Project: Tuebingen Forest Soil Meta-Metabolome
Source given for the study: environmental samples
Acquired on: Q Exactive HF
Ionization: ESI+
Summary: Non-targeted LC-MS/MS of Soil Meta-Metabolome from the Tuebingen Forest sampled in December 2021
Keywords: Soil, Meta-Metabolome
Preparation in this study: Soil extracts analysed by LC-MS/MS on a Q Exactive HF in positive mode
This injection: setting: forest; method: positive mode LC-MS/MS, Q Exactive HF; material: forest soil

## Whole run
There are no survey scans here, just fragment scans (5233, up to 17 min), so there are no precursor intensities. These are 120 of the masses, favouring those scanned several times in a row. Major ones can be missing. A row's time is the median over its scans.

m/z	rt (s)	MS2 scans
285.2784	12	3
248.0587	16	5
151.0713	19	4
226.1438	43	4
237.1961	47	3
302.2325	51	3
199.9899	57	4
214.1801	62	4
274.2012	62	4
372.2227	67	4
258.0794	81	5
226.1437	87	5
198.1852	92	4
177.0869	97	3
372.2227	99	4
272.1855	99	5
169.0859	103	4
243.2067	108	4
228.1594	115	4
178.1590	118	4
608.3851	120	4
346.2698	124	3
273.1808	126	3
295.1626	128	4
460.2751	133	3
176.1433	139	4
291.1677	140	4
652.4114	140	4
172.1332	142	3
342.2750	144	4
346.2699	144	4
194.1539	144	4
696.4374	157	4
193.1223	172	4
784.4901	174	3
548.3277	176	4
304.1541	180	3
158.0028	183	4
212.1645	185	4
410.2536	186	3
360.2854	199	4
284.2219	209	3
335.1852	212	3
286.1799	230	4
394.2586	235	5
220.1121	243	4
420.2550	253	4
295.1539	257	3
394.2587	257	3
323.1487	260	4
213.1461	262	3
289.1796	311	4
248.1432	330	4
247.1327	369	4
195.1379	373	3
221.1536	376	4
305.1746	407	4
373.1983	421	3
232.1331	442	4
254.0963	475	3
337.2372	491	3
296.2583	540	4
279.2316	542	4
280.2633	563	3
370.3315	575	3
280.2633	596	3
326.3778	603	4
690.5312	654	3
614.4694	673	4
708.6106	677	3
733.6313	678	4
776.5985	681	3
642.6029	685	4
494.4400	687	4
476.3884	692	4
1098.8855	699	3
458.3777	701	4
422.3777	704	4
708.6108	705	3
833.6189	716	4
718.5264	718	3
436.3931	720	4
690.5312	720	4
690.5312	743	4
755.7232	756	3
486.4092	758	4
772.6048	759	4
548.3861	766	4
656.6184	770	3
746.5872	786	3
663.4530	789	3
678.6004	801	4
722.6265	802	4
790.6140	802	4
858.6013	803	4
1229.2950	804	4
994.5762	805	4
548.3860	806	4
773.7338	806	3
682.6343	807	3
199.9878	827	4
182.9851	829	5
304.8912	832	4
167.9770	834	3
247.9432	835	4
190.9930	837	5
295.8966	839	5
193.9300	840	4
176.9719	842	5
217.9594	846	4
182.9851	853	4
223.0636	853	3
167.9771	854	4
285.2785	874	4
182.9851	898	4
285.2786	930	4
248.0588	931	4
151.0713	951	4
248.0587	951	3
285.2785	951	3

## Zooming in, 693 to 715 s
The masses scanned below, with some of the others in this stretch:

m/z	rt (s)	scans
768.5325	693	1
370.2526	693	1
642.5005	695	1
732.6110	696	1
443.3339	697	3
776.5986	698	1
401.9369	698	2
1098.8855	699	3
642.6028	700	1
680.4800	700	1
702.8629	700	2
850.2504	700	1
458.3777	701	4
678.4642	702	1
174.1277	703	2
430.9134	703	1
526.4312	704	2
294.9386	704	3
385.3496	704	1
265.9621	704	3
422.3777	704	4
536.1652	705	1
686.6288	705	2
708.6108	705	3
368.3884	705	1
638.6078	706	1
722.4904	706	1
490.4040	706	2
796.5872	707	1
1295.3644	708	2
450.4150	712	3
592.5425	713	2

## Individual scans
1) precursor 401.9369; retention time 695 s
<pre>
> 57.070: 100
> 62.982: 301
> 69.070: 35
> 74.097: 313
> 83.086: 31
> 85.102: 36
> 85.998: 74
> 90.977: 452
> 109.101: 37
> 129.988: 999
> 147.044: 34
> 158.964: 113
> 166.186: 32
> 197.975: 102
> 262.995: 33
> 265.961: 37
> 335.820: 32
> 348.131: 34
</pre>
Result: Reads as inorganic or metal-containing ion. (p = 0.80)

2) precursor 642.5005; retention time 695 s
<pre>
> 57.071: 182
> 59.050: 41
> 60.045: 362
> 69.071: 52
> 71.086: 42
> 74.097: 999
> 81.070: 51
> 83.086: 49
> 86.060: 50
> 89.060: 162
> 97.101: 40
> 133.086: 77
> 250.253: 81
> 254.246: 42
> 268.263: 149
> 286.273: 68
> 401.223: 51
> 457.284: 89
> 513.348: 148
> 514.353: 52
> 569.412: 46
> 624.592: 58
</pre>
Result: By mass alone: 89.060 C4H9O2+, 86.060 C4H8NO+, 81.070 C6H9+, 74.097 C4H12N+. No formula scored well. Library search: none.

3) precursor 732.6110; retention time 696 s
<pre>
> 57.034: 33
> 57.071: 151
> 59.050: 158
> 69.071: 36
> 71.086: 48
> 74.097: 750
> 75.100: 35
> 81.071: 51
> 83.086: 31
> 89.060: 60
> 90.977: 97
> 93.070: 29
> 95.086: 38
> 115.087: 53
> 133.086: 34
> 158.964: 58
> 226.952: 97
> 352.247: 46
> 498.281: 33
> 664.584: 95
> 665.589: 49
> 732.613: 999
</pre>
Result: By mass alone: 115.087 C5H11N2O+, 95.086 C7H11+, 89.060 C4H9O2+, 74.097 C4H12N+, 71.086 C5H11+. No formula scored well. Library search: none.

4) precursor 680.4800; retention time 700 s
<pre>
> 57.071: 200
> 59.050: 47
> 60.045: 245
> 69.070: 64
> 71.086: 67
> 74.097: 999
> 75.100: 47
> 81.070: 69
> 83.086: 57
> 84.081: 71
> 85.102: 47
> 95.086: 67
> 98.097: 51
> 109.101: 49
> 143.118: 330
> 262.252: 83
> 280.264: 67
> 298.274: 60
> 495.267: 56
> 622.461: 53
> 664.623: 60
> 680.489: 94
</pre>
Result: Ion formula probably C42H67NO4P+. This spectrum alone may not be enough to confirm it. (p = 0.61)

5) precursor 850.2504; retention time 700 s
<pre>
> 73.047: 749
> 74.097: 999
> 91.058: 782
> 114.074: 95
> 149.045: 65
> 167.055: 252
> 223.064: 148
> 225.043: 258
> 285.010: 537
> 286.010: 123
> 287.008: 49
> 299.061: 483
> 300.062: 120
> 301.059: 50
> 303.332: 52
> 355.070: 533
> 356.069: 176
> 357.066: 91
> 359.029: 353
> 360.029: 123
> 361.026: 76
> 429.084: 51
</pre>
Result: Reads as siloxane background ion. (p = 0.95)

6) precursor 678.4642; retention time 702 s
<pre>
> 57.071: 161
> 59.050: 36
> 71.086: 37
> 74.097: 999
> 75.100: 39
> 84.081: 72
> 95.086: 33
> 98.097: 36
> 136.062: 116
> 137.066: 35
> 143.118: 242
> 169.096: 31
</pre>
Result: By mass alone: 143.118 C7H15N2O+, 136.062 C5H6N5+, 84.081 C5H10N+, 74.097 C4H12N+. No formula scored well. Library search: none.

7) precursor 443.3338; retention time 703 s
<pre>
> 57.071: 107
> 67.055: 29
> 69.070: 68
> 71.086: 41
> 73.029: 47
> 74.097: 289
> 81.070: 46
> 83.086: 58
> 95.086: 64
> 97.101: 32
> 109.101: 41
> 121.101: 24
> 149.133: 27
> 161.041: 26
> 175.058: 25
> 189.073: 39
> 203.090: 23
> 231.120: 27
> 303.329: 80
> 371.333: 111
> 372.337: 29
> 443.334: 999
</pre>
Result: Ion C23H48NaO6+, likely [M+Na]+ of C23H48O6; structure open. (p = 0.85) Likely class: Organooxygen compounds. This ion alone may not settle the call.

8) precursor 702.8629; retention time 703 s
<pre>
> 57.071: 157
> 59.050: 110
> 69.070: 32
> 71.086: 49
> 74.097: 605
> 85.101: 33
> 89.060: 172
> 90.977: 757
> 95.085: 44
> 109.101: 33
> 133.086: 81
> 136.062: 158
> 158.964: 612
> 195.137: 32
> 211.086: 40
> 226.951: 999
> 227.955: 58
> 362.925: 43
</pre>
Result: By mass alone: 136.062 C5H6N5+, 89.060 C4H9O2+, 74.097 C4H12N+. No formula scored well. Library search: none.

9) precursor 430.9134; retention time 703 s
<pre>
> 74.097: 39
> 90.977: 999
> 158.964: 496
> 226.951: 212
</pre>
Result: Reads as salt cluster ion. (p = 0.84)

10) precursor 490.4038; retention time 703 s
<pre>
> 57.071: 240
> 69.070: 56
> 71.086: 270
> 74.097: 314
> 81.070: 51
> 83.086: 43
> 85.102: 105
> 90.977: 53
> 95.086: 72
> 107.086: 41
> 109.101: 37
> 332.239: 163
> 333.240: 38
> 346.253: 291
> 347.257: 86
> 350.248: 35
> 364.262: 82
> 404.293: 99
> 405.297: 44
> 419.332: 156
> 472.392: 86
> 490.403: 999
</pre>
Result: By mass alone: 95.086 C7H11+, 83.086 C6H11+, 81.070 C6H9+, 74.097 C4H12N+, 69.070 C5H9+. No formula scored well. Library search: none.

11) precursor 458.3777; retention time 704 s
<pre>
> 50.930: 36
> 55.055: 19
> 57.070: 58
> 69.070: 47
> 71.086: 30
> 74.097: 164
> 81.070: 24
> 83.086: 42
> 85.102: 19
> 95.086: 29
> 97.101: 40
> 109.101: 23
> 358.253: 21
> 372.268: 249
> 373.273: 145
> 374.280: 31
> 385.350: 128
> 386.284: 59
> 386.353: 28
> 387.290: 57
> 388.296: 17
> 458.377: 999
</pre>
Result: By mass alone: 97.101 C7H13+, 83.086 C6H11+, 74.097 C4H12N+, 71.086 C5H11+, 69.070 C5H9+. No formula scored well. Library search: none.

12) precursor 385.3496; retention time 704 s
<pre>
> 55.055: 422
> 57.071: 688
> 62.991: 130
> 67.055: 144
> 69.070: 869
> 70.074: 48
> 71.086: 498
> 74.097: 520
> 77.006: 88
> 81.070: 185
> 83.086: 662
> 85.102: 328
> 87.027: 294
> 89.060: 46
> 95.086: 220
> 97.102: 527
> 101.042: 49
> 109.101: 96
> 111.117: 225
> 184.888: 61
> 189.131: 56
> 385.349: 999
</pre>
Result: By mass alone: 97.102 C7H13+, 85.102 C6H13+, 83.086 C6H11+, 74.097 C4H12N+, 71.086 C5H11+. No formula scored well. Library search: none.

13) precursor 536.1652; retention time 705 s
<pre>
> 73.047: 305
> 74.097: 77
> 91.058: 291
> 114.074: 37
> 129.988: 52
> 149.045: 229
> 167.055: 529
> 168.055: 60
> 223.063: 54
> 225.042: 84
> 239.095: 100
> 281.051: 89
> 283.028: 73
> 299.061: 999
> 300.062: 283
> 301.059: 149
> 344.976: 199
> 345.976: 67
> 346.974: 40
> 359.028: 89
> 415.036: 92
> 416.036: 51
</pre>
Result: Reads as siloxane background ion. (p = 0.95)

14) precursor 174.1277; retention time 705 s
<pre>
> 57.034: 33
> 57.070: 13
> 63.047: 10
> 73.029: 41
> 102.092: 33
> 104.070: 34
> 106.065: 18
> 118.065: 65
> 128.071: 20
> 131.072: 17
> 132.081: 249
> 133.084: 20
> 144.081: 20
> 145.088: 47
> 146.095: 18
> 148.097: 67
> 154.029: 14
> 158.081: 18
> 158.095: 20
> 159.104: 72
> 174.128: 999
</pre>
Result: Neutral losses: C3H6 to 132.081, C4H8 to 118.065. Ion C12H16N+, likely [M+H]+ of C12H15N; structure open. A better scan would help confirm this. (p = 0.88).
Possible structures for C12H15N [M+H]+ (probability):
- 2,2,4-Trimethyl-1,2-dihydroquinoline, CC1=CC(C)(C)Nc2ccccc21: 0.39
- other: 0.61

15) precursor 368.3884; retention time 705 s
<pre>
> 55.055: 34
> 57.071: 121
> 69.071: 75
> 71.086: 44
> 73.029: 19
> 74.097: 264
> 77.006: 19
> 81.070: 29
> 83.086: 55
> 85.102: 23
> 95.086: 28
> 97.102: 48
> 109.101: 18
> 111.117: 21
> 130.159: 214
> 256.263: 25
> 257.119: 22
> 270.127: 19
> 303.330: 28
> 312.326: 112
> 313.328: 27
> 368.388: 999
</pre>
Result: Neutral losses: C4H8 to 312.326. Peaks explained: 130.159 C8H20N+, 74.097 C4H12N+, 57.071 C4H9+. Ion C24H50NO+, likely [M+H]+ of C24H49NO; structure open. (p = 0.82)

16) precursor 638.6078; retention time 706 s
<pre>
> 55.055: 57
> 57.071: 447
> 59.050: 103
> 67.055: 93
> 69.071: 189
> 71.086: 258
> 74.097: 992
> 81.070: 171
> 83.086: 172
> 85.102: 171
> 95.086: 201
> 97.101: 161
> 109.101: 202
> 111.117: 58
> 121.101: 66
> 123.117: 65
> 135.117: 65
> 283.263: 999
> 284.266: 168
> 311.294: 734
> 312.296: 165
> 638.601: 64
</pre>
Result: Peaks explained: 283.263 C18H35O2+, 71.086 C5H11+, 57.071 C4H9+. Ion formula probably C40H80NO4+. (p = 0.88)

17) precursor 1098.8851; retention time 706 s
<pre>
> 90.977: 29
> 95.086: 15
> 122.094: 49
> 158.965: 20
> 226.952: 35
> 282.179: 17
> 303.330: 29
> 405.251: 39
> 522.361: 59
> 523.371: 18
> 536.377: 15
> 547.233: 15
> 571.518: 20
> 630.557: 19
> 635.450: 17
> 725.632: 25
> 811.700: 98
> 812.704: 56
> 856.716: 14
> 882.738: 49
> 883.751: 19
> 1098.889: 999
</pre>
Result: By mass alone: 95.086 C7H11+. No formula scored well. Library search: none.

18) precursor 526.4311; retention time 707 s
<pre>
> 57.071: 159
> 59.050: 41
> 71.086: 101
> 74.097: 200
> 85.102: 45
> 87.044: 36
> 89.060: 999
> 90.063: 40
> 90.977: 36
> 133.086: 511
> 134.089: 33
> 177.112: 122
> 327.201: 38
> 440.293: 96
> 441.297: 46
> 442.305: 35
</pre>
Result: Assigned product ions: 85.102 C6H13+, 71.086 C5H11+, 59.050 C3H7O+, 57.071 C4H9+. [M+NH4]+ of C27H56O8; a weak lead is CCCCCCCCCCCCCOCCOCCOCCOCCOCCOCCOCCO or something close to it. (p = 0.52). Likely class: Organooxygen compounds.
Possible structures for C27H56O8 [M+NH4]+ (probability):
- CCCCCCCCCCCCCOCCOCCOCCOCCOCCOCCOCCO: 0.39
- CC(C)CCCCCCCCCCOCCOCCOCCOCCOCCOCCOCCO: 0.04
- other: 0.57

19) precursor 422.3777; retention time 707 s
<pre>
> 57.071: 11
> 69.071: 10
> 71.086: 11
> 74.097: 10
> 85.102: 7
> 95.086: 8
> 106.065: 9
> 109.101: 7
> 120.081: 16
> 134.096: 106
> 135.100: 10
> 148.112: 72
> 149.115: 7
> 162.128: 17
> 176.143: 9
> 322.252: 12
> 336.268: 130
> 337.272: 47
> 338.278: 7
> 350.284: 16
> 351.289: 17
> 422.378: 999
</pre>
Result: Composition C30H48N+; not identified further. A better scan would help confirm this. (p = 0.96)

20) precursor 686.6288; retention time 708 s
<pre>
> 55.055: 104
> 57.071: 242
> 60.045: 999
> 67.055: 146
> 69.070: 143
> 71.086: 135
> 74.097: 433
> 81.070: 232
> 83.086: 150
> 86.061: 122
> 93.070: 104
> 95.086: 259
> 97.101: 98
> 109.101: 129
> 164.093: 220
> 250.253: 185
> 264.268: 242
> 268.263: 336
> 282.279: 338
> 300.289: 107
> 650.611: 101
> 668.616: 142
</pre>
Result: Peaks explained: 282.279 C18H36NO+, 268.263 C17H34NO+, 74.097 C4H12N+, 60.045 C2H6NO+. A weak lead: Cer 41:0;O5, C41H83NO6, [M+H]+. (p = 0.51)

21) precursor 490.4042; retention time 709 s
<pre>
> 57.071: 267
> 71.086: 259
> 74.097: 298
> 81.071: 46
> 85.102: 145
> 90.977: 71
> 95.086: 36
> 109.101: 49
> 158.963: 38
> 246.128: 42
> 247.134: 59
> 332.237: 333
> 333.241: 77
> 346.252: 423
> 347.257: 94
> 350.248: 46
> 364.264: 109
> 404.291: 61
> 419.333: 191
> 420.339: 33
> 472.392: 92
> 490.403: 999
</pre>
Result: By mass alone: 109.101 C8H13+, 95.086 C7H11+, 85.102 C6H13+, 71.086 C5H11+. No formula scored well. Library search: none.

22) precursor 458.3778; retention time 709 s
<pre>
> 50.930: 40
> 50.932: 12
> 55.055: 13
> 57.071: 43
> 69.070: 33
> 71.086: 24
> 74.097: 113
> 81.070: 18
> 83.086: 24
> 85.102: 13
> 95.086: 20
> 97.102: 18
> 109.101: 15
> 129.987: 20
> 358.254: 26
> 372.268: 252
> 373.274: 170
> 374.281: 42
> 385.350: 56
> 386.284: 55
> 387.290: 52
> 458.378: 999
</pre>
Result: By mass alone: 95.086 C7H11+, 83.086 C6H11+, 74.097 C4H12N+, 71.086 C5H11+, 69.070 C5H9+. No formula scored well. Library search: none.

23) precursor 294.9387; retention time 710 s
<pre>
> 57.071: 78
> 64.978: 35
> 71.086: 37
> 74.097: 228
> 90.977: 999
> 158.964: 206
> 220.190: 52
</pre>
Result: Reads as salt cluster ion. (p = 0.80)

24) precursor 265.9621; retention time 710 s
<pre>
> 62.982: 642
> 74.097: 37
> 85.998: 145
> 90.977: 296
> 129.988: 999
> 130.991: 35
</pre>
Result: Reads as inorganic or metal-containing ion. (p = 0.80)

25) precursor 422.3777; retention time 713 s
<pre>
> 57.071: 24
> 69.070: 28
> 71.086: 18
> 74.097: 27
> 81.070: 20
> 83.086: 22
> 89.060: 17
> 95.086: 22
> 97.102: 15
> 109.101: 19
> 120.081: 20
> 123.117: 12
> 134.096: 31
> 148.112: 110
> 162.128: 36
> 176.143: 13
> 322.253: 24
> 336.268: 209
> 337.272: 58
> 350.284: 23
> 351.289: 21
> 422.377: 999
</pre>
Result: Composition C30H48N+; not identified further. (p = 0.97) Likely class: Benzene and substituted derivatives. A better scan would help confirm this.

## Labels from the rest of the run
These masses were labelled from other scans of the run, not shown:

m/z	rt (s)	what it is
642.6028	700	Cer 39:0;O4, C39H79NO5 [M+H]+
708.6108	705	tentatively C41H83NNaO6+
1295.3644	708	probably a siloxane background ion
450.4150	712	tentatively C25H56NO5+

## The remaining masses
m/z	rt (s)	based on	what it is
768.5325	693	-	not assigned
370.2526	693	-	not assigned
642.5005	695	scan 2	not assigned
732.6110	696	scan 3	not assigned
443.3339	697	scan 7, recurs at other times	probably C23H48O6 [M+Na]+ (perhaps background, or a peak's tail)
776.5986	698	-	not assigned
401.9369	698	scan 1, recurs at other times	probably an inorganic or metal-containing ion (perhaps background, or a peak's tail)
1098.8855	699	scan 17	not assigned
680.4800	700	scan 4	tentatively C42H67NO4P+
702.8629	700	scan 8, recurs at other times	not assigned (perhaps background, or a peak's tail)
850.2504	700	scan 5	probably a siloxane background ion
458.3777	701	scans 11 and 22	not assigned
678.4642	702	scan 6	not assigned
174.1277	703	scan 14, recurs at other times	probably C12H15N [M+H]+ (perhaps background, or a peak's tail)
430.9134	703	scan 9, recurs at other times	probably a salt cluster ion (perhaps background, or a peak's tail)
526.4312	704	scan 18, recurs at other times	tentatively CCCCCCCCCCCCCOCCOCCOCCOCCOCCOCCOCCO or an isomer, C27H56O8 [M+NH4]+, usually a lab contaminant (perhaps background, or a peak's tail)
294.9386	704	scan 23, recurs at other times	probably a salt cluster ion (perhaps background, or a peak's tail)
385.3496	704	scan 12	not assigned
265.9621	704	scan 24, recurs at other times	probably an inorganic or metal-containing ion (perhaps background, or a peak's tail)
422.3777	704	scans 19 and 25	probably C30H48N+
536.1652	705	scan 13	probably a siloxane background ion
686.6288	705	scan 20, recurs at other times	tentatively Cer 41:0;O5, C41H83NO6 [M+H]+ (perhaps background, or a peak's tail)
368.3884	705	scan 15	probably C24H49NO [M+H]+
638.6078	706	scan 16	tentatively C40H80NO4+
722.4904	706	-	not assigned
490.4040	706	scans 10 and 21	not assigned
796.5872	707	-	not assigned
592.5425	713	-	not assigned